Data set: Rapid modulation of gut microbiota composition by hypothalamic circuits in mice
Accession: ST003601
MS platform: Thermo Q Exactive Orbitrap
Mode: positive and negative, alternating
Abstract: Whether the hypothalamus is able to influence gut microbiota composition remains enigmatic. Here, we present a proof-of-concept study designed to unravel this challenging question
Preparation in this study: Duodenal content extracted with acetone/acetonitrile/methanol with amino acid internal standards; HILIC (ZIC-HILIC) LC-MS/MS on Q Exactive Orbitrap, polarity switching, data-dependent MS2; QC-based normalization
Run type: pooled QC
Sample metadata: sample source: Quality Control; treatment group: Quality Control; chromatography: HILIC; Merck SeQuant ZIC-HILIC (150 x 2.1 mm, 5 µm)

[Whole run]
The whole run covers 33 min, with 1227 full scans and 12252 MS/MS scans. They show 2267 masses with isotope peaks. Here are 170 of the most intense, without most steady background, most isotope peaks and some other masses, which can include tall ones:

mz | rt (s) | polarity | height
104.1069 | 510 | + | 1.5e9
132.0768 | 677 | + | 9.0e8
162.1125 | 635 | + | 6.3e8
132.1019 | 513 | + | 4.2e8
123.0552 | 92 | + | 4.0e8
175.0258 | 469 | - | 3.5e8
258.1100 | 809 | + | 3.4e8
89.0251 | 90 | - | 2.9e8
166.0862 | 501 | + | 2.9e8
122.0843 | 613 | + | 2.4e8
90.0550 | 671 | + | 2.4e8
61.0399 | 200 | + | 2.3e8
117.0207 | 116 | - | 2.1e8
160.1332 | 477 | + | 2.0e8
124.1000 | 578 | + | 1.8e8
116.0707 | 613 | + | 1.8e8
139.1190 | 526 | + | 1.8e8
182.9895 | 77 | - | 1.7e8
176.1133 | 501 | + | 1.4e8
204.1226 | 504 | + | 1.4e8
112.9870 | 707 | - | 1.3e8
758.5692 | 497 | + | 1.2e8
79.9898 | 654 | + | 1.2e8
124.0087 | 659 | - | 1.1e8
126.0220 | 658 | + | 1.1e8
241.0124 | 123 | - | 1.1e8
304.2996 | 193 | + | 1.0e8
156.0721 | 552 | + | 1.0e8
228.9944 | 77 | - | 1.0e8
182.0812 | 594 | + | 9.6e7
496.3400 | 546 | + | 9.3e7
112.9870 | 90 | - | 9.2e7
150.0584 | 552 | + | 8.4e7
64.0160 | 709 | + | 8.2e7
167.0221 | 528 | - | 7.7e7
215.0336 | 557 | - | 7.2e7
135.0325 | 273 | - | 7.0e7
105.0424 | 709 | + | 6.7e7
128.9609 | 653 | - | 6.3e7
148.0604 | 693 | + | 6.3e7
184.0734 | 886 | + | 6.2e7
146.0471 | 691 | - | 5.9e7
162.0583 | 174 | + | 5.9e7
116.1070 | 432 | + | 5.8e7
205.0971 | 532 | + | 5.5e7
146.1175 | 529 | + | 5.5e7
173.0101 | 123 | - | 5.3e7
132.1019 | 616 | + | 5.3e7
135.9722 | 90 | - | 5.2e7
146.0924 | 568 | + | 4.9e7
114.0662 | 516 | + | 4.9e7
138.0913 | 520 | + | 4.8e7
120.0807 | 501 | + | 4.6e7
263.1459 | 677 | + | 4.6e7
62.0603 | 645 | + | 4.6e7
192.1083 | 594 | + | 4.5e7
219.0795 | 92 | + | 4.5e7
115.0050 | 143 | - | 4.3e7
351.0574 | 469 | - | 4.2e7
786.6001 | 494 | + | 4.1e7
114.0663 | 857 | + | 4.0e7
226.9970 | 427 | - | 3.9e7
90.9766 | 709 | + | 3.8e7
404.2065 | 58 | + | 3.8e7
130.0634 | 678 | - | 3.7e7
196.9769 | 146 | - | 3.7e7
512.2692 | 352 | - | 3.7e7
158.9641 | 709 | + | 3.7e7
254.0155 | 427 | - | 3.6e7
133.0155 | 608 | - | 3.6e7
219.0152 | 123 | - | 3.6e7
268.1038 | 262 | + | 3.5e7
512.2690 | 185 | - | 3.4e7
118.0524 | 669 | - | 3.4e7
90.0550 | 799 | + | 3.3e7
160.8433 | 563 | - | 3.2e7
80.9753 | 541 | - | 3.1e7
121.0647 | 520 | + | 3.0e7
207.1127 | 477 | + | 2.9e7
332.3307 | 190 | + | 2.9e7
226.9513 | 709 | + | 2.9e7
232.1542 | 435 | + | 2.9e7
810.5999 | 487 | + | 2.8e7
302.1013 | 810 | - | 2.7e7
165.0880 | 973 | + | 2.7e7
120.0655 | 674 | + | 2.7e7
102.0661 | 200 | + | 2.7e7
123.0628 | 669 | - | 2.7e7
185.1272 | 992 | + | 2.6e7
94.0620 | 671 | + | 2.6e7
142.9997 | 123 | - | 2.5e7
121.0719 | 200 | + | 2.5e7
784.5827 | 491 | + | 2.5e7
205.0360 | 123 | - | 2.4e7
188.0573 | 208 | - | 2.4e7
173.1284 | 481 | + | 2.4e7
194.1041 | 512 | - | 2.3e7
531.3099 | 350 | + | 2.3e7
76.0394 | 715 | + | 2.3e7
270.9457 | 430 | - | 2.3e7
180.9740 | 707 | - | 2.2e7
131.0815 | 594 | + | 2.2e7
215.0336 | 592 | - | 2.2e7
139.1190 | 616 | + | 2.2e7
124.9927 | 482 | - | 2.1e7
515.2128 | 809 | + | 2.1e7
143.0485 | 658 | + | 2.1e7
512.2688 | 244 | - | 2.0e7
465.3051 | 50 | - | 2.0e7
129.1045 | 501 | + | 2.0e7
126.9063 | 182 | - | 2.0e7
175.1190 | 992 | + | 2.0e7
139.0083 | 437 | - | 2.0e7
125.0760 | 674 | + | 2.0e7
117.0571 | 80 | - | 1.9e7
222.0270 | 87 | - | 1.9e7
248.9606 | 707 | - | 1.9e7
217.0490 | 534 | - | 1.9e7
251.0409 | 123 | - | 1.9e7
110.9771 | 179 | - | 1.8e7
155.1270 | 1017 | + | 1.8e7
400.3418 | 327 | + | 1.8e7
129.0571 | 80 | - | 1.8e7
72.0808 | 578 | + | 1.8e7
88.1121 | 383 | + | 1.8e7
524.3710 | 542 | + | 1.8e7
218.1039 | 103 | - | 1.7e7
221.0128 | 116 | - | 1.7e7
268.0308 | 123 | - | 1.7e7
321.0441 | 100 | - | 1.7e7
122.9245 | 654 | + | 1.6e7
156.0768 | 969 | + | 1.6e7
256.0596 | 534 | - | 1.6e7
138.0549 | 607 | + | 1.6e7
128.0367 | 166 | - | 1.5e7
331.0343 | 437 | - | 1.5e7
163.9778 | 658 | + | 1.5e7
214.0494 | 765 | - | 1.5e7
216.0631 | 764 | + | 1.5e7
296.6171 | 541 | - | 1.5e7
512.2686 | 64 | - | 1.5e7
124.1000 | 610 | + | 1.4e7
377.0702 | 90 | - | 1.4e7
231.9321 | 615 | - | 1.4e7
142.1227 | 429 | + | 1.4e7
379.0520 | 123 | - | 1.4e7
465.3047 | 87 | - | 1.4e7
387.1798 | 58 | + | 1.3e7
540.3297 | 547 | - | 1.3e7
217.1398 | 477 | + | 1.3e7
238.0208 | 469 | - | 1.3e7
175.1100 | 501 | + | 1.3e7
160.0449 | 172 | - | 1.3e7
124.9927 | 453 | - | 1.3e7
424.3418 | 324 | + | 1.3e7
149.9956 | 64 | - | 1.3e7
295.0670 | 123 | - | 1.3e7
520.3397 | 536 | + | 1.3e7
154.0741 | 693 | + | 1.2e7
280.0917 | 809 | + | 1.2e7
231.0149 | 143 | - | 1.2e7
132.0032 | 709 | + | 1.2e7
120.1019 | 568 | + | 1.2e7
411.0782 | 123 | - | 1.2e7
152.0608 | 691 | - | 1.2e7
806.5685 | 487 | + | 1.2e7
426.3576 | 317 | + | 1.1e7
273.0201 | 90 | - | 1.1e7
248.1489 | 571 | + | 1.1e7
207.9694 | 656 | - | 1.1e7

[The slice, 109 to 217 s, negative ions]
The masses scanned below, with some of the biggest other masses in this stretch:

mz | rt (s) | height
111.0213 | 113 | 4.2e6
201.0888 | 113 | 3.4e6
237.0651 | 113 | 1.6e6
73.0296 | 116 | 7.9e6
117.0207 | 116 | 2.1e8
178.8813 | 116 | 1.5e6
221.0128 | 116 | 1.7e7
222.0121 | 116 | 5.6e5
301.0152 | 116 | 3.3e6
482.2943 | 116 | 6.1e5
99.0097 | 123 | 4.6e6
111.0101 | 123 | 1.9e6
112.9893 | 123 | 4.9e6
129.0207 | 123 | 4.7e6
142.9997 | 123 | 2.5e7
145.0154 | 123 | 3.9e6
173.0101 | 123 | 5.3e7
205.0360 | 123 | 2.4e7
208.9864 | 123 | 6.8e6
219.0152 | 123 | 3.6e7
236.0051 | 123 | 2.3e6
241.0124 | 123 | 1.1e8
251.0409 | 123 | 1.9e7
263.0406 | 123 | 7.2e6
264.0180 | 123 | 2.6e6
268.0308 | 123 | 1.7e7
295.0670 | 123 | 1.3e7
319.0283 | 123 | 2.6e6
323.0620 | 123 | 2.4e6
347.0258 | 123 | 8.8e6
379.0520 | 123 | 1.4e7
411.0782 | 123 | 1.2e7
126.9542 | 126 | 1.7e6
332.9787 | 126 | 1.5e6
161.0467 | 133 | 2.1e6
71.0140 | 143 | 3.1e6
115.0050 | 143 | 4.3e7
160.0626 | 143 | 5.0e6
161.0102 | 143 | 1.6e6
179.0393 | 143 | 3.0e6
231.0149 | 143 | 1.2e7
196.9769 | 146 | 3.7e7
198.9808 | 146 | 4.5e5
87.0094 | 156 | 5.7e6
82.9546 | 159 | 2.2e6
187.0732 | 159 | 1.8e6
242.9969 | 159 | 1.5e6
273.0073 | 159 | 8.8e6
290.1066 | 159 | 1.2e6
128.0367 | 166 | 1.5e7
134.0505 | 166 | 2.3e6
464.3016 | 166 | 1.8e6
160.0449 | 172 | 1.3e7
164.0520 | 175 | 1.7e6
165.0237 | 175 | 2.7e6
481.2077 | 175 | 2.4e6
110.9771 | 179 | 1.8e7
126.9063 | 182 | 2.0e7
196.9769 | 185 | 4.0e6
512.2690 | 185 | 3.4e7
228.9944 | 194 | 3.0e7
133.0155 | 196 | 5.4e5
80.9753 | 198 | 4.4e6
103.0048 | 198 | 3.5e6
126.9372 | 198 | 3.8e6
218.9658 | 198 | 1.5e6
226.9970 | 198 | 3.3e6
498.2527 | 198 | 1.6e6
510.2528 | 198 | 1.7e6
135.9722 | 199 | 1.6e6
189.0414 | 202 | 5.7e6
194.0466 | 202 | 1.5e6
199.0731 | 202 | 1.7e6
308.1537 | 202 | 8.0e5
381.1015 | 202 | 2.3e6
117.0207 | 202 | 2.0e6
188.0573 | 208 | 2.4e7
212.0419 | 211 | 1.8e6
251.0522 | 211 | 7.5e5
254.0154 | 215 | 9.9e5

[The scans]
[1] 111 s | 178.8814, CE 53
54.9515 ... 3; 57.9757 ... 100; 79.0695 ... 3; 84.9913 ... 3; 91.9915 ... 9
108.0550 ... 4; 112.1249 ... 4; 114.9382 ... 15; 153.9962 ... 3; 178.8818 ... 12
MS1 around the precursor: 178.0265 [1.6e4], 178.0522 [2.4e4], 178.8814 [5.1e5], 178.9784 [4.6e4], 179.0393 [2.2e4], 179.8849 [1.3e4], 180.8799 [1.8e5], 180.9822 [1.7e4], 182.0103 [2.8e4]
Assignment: Likely inorganic or metal-containing ion. Confidence 0.80.

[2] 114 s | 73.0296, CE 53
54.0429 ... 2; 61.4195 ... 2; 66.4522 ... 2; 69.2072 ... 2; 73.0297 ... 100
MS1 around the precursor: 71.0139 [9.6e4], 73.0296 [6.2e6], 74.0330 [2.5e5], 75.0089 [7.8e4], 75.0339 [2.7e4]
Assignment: Best ion formula, uncertain: C3H5O2-. This scan alone may not settle the call.

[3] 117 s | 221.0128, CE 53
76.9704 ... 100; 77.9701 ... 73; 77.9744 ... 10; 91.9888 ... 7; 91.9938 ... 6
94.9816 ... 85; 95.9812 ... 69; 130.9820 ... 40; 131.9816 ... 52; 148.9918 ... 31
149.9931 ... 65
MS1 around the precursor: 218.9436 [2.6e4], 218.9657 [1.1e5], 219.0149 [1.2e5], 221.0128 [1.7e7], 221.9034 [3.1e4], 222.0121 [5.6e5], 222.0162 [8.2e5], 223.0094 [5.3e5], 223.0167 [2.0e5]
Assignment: Likely inorganic or metal-containing ion. Confidence 0.80.

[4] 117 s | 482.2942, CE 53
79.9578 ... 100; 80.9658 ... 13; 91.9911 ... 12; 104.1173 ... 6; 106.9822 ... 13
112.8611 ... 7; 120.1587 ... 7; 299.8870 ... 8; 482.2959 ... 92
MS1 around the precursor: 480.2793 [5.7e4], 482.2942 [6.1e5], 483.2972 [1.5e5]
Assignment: Likely formula C26H45NO5S ([M-H]-, ion C26H44NO5S-). Confidence 0.97.
Structure candidates for C26H45NO5S [M-H]-, most likely first:
  CC(CCC(=O)O)C1CCC2C3CCC4CC(NCCS(=O)(=O)O)CCC4(C)C3CCC12C 0.16
  CC(CCC(=O)NCCS(=O)(=O)O)C1CCC2C3C(O)CC4CCCCC4(C)C3CCC12C 0.12
  Taurolithocholic acid, CC(CCC(=O)NCCS(=O)(=O)O)C1CCC2C3CCC4CC(O)CCC4(C)C3CCC12C 0.05
  other 0.67
Peak assignments:
  80.9658 = HO3S-
  482.2959 = precursor

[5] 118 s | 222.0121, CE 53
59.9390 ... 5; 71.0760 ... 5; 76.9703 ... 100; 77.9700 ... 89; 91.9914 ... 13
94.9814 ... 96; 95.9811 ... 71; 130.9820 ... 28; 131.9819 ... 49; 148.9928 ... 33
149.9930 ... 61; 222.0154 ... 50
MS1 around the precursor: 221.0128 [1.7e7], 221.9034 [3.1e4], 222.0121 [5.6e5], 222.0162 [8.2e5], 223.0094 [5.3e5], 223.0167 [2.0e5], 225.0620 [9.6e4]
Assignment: Likely inorganic or metal-containing ion. Confidence 0.80. The spectrum may be mixed.

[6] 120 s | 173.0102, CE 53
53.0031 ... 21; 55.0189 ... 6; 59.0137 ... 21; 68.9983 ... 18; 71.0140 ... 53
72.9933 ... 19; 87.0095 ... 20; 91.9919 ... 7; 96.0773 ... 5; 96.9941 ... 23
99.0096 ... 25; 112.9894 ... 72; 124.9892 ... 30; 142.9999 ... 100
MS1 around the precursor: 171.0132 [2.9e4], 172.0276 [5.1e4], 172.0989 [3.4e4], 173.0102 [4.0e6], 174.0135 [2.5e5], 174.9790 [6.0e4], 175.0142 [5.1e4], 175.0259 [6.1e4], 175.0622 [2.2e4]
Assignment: Mass differences fit CH2O to 142.9999, C2H4O2 to 112.9894, C2H2O3 to 99.0096, C3H2O3 to 87.0095.

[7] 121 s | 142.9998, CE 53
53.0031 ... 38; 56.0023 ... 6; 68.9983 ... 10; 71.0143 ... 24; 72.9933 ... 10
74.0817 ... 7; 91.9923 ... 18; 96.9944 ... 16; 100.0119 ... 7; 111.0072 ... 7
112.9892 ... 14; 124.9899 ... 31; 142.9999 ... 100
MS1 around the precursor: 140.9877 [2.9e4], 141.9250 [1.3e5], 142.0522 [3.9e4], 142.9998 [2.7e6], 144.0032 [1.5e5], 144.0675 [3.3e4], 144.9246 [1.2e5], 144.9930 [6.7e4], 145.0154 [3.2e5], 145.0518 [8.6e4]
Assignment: Mass differences fit H2O to 124.9899, CH2O to 112.9892, CH2O2 to 96.9944, C2H2O3 to 68.9983.

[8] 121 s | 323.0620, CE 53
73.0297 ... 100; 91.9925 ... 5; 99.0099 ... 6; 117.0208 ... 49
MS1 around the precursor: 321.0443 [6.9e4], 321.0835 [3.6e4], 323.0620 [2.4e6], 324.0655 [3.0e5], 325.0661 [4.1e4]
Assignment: Ion formula C11H15O11-; adduct and structure open. Another ion of the same compound would help confirm this. Confidence 0.94.
Peak assignments:
  73.0297 = C3H5O2-

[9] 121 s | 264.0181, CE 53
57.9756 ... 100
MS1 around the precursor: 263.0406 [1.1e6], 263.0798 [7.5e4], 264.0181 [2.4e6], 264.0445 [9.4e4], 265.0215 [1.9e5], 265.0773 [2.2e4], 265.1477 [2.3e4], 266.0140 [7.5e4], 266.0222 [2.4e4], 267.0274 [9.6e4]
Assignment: Likely inorganic or metal-containing ion. This scan alone may not settle the call. Confidence 0.78.

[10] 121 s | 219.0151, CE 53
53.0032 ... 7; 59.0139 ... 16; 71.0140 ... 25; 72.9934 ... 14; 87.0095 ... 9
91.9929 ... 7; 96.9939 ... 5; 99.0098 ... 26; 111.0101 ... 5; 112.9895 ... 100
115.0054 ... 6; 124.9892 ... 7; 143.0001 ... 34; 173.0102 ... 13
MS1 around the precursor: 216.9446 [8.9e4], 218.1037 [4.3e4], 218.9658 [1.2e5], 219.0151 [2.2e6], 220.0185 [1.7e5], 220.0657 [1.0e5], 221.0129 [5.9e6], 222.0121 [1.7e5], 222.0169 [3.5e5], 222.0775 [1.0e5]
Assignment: Ion formula C7H7O8-; adduct and structure open.

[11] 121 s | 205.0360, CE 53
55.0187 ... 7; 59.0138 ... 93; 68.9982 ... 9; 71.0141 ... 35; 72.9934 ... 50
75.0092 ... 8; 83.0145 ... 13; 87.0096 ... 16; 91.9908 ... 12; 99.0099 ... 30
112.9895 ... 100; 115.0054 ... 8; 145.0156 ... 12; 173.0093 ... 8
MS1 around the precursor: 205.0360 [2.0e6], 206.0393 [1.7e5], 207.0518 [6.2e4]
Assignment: Best ion formula, uncertain: C7H9O7-. Confidence 0.86.
Peak assignments:
  55.0187 = C3H3O-
  59.0138 = C2H3O2-
  68.9982 = C3HO2-
  71.0141 = C3H3O2-
  72.9934 = C2HO3-
  75.0092 = C2H3O3-
  83.0145 = C4H3O2-
  87.0096 = C3H3O3-
  99.0099 = C4H3O3-
  173.0093 = C6H5O6- (CH4O lost)

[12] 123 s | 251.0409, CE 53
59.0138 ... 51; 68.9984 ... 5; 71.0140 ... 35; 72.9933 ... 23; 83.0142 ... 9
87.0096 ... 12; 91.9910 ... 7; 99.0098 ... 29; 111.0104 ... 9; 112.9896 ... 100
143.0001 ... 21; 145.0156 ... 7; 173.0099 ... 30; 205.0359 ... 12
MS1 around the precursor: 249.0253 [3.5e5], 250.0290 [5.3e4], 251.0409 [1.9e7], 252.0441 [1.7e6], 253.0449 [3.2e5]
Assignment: Elutes with scan 11, and together they fit one molecule, C7H10O7, as [M-H]- there and [M+HCOO]- here. So this ion is probably C8H11O9-.
Peak assignments:
  59.0138 = C2H3O2-
  68.9984 = C3HO2-
  71.0140 = C3H3O2-
  72.9933 = C2HO3-
  83.0142 = C4H3O2-
  87.0096 = C3H3O3-
  99.0098 = C4H3O3-
  173.0099 = C6H5O6- (C2H6O3 lost)
  205.0359 = C7H9O7- (CH2O2 lost)

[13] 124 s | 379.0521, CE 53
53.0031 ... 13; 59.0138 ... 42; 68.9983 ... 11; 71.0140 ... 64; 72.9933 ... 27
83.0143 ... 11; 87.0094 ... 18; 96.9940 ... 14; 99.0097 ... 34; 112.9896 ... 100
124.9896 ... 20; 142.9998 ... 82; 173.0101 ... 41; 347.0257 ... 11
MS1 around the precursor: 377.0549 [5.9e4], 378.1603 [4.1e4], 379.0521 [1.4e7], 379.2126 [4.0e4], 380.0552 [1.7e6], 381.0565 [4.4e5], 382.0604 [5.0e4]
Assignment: Mass differences fit CH4O to 347.0257.

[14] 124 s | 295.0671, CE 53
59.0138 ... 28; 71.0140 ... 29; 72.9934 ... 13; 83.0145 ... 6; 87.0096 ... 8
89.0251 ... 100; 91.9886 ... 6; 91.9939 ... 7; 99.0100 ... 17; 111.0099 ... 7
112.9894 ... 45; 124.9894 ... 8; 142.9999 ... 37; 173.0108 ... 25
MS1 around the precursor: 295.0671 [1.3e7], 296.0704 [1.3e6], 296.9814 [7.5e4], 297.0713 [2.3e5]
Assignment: Likely formula C10H16O10 ([M-H]-, ion C10H15O10-). Confidence 0.85.
Peak assignments:
  59.0138 = C2H3O2-
  71.0140 = C3H3O2-
  72.9934 = C2HO3-
  83.0145 = C4H3O2-
  87.0096 = C3H3O3-
  89.0251 = C3H5O3-

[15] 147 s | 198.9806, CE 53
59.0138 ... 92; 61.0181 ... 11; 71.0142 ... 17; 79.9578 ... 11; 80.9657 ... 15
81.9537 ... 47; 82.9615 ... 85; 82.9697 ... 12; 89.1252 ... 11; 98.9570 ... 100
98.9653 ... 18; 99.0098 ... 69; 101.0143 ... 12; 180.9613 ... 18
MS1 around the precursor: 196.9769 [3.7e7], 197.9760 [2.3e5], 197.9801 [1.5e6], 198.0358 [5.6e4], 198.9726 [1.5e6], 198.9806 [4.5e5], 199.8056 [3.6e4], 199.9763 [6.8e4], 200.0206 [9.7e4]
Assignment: Unassigned. The spectrum may be mixed.

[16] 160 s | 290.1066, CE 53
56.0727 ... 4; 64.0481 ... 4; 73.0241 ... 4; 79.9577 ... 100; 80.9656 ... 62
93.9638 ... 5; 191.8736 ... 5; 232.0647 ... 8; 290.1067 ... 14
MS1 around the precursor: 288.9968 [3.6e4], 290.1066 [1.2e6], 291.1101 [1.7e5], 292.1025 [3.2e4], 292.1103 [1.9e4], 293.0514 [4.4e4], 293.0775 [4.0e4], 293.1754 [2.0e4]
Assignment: Ion formula C12H20NO5S-; adduct and structure open. Confidence 0.91.
Peak assignments:
  80.9656 = HO3S-
  232.0647 = C9H14NO4S- (C3H6O lost)
  290.1067 = precursor

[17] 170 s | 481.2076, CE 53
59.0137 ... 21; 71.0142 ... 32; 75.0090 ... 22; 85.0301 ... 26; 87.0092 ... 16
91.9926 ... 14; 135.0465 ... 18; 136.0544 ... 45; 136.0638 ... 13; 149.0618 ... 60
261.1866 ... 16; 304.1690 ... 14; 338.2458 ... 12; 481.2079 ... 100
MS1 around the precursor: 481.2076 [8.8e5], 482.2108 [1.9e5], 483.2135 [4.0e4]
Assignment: Likely formula C24H34O10 ([M-H]-, ion C24H33O10-). Confidence 0.96.
Peak assignments:
  59.0137 = C2H3O2-
  71.0142 = C3H3O2-
  75.0090 = C2H3O3-
  85.0301 = C4H5O2-
  87.0092 = C3H3O3-
  149.0618 = C9H9O2-
  261.1866 = C17H25O2-
  304.1690 = C18H24O4-•
  481.2079 = precursor

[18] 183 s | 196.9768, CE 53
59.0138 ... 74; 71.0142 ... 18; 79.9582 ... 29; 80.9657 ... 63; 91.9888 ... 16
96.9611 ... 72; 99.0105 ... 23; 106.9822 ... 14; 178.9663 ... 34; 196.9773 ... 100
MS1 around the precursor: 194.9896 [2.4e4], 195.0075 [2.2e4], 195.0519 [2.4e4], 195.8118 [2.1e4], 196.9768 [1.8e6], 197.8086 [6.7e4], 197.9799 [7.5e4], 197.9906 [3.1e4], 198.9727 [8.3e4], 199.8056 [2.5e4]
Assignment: Mass differences fit H2O to 178.9663.

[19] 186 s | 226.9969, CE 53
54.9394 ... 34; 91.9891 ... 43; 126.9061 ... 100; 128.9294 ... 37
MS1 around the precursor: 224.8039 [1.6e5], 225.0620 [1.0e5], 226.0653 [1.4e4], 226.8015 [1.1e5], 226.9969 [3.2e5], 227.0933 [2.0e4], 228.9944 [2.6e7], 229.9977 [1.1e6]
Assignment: Likely inorganic or metal-containing ion. Confidence 0.65.

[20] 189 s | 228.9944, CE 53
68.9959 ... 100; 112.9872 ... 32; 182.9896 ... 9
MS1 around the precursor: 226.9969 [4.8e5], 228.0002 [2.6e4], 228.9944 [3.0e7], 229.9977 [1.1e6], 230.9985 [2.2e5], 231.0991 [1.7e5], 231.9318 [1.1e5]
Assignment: Best ion formula, uncertain: C4H3F6O4-. Confidence 0.84.
Peak assignments:
  68.9959 = CF3-
  182.9896 = C3HF6O2- (CH2O2 lost)

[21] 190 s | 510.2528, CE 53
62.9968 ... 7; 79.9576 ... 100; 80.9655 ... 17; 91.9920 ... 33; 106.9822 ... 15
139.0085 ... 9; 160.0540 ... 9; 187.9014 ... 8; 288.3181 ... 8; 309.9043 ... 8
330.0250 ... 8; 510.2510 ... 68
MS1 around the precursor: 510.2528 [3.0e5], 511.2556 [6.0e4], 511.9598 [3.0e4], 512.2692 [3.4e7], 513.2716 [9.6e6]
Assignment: Ranked ion formulas (unconfirmed): C18H46N3O7P2S-, score 0.23.

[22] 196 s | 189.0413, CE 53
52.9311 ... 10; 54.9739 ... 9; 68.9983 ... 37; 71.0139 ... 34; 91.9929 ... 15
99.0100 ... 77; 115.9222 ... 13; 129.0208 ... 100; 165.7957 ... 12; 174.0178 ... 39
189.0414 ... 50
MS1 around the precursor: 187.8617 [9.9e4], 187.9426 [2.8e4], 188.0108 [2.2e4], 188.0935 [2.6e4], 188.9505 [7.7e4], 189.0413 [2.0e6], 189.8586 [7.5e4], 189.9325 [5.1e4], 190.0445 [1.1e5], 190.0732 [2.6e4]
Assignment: Mass differences fit C2H4O2 to 129.0208.

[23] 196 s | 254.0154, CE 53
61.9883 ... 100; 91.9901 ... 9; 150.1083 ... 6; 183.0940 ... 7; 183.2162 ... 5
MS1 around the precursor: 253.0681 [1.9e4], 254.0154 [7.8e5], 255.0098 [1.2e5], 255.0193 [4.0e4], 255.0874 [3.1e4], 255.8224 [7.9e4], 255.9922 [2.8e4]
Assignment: Ranked ion formulas (unconfirmed): C7H12NO5S2-, score 0.10.

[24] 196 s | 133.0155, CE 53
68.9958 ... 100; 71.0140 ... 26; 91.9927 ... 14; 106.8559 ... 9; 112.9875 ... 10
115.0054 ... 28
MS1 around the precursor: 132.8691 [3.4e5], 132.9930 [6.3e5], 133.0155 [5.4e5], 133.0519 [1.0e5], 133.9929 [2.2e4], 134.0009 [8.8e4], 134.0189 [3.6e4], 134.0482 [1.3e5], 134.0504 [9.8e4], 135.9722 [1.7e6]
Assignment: Best ion formula, uncertain: C5HN4O-. This scan alone may not settle the call. Much of the strong signal is not assigned to this ion. The spectrum may be mixed.

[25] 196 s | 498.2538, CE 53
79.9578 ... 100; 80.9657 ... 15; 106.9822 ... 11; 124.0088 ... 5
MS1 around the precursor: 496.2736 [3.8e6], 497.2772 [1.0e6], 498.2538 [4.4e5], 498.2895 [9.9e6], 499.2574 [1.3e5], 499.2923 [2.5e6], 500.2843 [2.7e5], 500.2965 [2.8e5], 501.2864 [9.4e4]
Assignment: Likely formula C25H41NO7S ([M-H]-, ion C25H40NO7S-). Confidence 0.72. The spectrum may be mixed.
Structure candidates for C25H41NO7S [M-H]-, most likely first:
  CC(CC(=O)NCCS(=O)(=O)O)C1CCC2C3C(=O)CC4CC(O)CCC4(C)C3CC(O)C12C (in silico) 0.12
  other 0.88
Peak assignments:
  80.9657 = HO3S-

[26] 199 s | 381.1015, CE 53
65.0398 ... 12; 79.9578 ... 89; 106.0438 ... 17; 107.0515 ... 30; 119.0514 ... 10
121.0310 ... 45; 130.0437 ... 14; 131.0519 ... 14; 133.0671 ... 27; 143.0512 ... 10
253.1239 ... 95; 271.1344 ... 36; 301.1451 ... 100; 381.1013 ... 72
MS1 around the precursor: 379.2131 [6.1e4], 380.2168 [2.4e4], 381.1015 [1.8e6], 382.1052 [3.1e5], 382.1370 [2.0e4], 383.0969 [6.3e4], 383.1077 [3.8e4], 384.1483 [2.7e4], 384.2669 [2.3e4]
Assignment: [M-H]- of C18H22O7S; best candidate, uncertain: Enterodiol sulfate, O=S(=O)(O)Oc1cccc(CC(CO)C(CO)Cc2cccc(O)c2)c1. Confidence 0.54.
Structure candidates for C18H22O7S [M-H]-, most likely first:
  Enterodiol sulfate, O=S(=O)(O)Oc1cccc(CC(CO)C(CO)Cc2cccc(O)c2)c1 0.54
  other 0.46
Peak assignments:
  65.0398 = C5H5-
  143.0512 = C10H7O-
  253.1239 = C17H17O2-
  271.1344 = C17H19O3-
  301.1451 = C18H21O4- (SO3 lost)
  381.1013 = precursor

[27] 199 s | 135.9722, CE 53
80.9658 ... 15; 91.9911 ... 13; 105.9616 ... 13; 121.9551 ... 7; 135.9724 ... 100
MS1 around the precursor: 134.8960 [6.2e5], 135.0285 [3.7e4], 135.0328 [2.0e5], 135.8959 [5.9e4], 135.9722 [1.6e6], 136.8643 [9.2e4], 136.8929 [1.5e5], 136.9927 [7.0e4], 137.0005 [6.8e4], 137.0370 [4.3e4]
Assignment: Likely inorganic or metal-containing ion. Confidence 0.80.

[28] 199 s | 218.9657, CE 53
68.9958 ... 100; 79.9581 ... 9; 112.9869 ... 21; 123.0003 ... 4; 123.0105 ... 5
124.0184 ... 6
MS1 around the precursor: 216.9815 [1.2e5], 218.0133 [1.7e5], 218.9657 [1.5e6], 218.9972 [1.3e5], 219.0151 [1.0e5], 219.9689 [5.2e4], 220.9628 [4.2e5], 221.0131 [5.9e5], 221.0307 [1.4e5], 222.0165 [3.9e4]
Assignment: Best ion formula, uncertain: C3H2ClF6O2-. This scan alone may not settle the call. Confidence 0.83.
Peak assignments:
  68.9958 = CF3-

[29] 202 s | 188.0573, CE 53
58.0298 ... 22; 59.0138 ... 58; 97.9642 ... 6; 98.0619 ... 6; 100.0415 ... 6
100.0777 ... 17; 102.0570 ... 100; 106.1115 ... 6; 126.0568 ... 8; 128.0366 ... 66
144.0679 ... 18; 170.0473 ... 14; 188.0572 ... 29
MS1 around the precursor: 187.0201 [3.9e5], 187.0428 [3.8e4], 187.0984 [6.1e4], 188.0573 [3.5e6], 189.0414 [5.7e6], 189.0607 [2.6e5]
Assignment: Mass differences fit CO2 to 144.0679, C2H4O2 to 128.0366, C3H2O3 to 102.0570, C5H7NO3 to 59.0138.

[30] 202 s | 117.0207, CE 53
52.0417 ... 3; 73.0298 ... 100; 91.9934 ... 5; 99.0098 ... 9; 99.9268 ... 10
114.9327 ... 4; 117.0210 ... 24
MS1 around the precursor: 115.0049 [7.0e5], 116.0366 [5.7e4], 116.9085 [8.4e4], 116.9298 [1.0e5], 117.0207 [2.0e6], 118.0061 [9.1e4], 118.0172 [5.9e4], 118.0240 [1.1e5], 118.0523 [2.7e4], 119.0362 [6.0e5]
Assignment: Mass differences fit CO2 to 73.0298.

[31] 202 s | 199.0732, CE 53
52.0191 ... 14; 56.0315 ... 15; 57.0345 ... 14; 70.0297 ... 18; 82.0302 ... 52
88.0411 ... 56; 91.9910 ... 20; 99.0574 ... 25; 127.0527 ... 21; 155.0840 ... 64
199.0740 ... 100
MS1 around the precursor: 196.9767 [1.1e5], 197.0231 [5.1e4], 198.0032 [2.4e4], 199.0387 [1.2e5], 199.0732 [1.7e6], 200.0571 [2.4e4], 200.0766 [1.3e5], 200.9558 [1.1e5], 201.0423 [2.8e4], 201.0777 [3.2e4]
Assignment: Best ion formula, uncertain: C8H11N2O4-. Confidence 0.83.
Peak assignments:
  52.0191 = C3H2N-
  57.0345 = C3H5O-
  70.0297 = C3H4NO-
  82.0302 = C4H4NO-
  88.0411 = C3H6NO2-
  99.0574 = C4H7N2O-
  199.0740 = precursor

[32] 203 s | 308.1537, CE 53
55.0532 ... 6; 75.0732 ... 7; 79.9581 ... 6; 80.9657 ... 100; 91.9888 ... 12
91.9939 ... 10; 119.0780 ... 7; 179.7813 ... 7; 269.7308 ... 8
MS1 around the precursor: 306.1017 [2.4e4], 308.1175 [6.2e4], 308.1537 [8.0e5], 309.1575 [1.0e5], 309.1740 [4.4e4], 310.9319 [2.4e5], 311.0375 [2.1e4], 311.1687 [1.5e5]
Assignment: Likely formula C13H27NO5S ([M-H]-, ion C13H26NO5S-). Confidence 0.95.
Peak assignments:
  80.9657 = HO3S-

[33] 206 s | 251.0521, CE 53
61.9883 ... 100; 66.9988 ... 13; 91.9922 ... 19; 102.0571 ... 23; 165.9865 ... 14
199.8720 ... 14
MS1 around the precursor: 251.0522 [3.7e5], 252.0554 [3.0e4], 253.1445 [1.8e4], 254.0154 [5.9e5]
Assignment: Ranked ion formulas (unconfirmed): C7H11N2O8-, score 0.35.

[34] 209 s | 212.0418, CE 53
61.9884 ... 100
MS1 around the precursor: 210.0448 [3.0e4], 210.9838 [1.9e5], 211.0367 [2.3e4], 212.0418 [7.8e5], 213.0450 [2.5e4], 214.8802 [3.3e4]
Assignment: Ranked ion formulas (unconfirmed): C6H14NO3S2-, score 0.33.

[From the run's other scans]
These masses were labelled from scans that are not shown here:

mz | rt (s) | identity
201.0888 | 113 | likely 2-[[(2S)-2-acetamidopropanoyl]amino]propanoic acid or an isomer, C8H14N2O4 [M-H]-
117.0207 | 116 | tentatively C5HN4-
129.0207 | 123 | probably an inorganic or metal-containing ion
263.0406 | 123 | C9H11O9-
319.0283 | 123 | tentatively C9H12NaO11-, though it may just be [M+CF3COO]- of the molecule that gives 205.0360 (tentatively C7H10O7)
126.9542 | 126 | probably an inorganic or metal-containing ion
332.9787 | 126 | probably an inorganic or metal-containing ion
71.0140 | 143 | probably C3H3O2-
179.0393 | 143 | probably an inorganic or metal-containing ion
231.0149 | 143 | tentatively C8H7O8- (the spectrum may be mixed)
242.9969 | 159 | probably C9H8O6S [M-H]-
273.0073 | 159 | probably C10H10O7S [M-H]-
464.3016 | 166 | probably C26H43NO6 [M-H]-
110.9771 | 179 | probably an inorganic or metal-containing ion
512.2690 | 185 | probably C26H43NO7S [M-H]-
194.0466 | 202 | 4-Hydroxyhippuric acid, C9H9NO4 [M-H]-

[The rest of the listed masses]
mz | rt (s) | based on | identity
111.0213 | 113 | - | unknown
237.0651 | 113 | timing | probably [M+Cl]- of the molecule that gives 201.0888 (C8H14N2O4)
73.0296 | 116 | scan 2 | tentatively C3H5O2-
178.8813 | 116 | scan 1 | probably an inorganic or metal-containing ion
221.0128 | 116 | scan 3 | probably an inorganic or metal-containing ion
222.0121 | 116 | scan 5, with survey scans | probably an isotope peak of 221.0128
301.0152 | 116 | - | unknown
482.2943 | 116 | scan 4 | probably C26H45NO5S [M-H]-
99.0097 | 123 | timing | probably an in-source fragment of the molecule that gives 219.0152 (C6H6O6)
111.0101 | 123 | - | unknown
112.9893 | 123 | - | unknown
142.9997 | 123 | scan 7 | unknown
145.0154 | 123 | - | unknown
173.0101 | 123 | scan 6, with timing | probably [M-H]- of the molecule that gives 219.0152 (C6H6O6)
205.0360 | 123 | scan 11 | tentatively C7H9O7-, which with 251.0409, 241.0124, 268.0308 and 411.0782 fits [M-H]- of C7H10O7
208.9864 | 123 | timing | probably [M+Cl]- of the molecule that gives 219.0152 (C6H6O6)
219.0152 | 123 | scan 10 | probably C7H7O8-, which with 173.0101, 208.9864, 236.0051, 347.0258 and 99.0097 fits [M+HCOO]- of C6H6O6
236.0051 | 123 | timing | probably [M+NO3]- of the molecule that gives 219.0152 (C6H6O6)
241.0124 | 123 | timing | probably [M+Cl]- of the molecule that gives 205.0360 (tentatively C7H10O7)
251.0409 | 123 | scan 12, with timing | probably [M+HCOO]- of the molecule that gives 205.0360 (tentatively C7H10O7)
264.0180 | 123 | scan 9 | probably an inorganic or metal-containing ion
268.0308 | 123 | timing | probably [M+NO3]- of the molecule that gives 205.0360 (tentatively C7H10O7)
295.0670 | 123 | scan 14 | probably C10H16O10 [M-H]-
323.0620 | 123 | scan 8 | probably C11H15O11-
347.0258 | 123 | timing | probably [2M-H]- of the molecule that gives 219.0152 (C6H6O6)
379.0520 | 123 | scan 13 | unknown
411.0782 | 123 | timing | probably [2M-H]- of the molecule that gives 205.0360 (tentatively C7H10O7)
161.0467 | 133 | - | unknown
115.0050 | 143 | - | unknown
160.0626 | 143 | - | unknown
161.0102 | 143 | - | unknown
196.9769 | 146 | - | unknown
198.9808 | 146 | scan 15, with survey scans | probably an isotope peak of 196.9769
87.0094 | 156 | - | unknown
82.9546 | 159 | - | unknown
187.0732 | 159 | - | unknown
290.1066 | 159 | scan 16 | C12H20NO5S-
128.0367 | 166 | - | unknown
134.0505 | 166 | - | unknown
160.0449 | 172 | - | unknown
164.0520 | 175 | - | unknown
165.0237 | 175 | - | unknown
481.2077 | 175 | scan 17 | probably C24H34O10 [M-H]-
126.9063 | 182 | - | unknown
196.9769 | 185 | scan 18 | unknown
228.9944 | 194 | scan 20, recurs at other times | tentatively C4H3F6O4- (perhaps background, or a peak's tail)
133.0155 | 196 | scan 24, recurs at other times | tentatively C5HN4O- (the spectrum may be mixed) (perhaps background, or a peak's tail)
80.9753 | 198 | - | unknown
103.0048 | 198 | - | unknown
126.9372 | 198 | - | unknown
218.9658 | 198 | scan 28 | tentatively C3H2ClF6O2-
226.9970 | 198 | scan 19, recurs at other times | probably an inorganic or metal-containing ion (perhaps background, or a peak's tail)
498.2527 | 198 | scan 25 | probably C25H41NO7S [M-H]- (the spectrum may be mixed)
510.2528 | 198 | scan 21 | unknown
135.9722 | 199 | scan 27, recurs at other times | probably an inorganic or metal-containing ion (perhaps background, or a peak's tail)
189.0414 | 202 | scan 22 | unknown
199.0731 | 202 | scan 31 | tentatively C8H11N2O4-
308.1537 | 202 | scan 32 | probably C13H27NO5S [M-H]-
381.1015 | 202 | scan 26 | tentatively Enterodiol sulfate, C18H22O7S [M-H]-
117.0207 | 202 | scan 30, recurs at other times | unknown (perhaps background, or a peak's tail)
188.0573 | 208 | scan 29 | unknown
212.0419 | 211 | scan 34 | unknown
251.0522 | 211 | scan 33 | unknown
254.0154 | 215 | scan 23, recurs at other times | unknown (perhaps background, or a peak's tail)

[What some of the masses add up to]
- At 113 s, 2 masses probably come from one molecule, likely 2-[[(2S)-2-acetamidopropanoyl]amino]propanoic acid or an isomer (C8H14N2O4): 201.0888 [M-H]- and 237.0651 [M+Cl]-.
- At 123 s, 6 masses probably come from one molecule, C6H6O6: 219.0152 [M+HCOO]-, 173.0101 [M-H]-, 208.9864 [M+Cl]-, 236.0051 [M+NO3]-, 347.0258 [2M-H]- and 99.0097 fragment.
- At 123 s, 5 masses probably come from one molecule, C7H10O7: 205.0360 [M-H]-, 251.0409 [M+HCOO]-, 241.0124 [M+Cl]-, 268.0308 [M+NO3]- and 411.0782 [2M-H]-.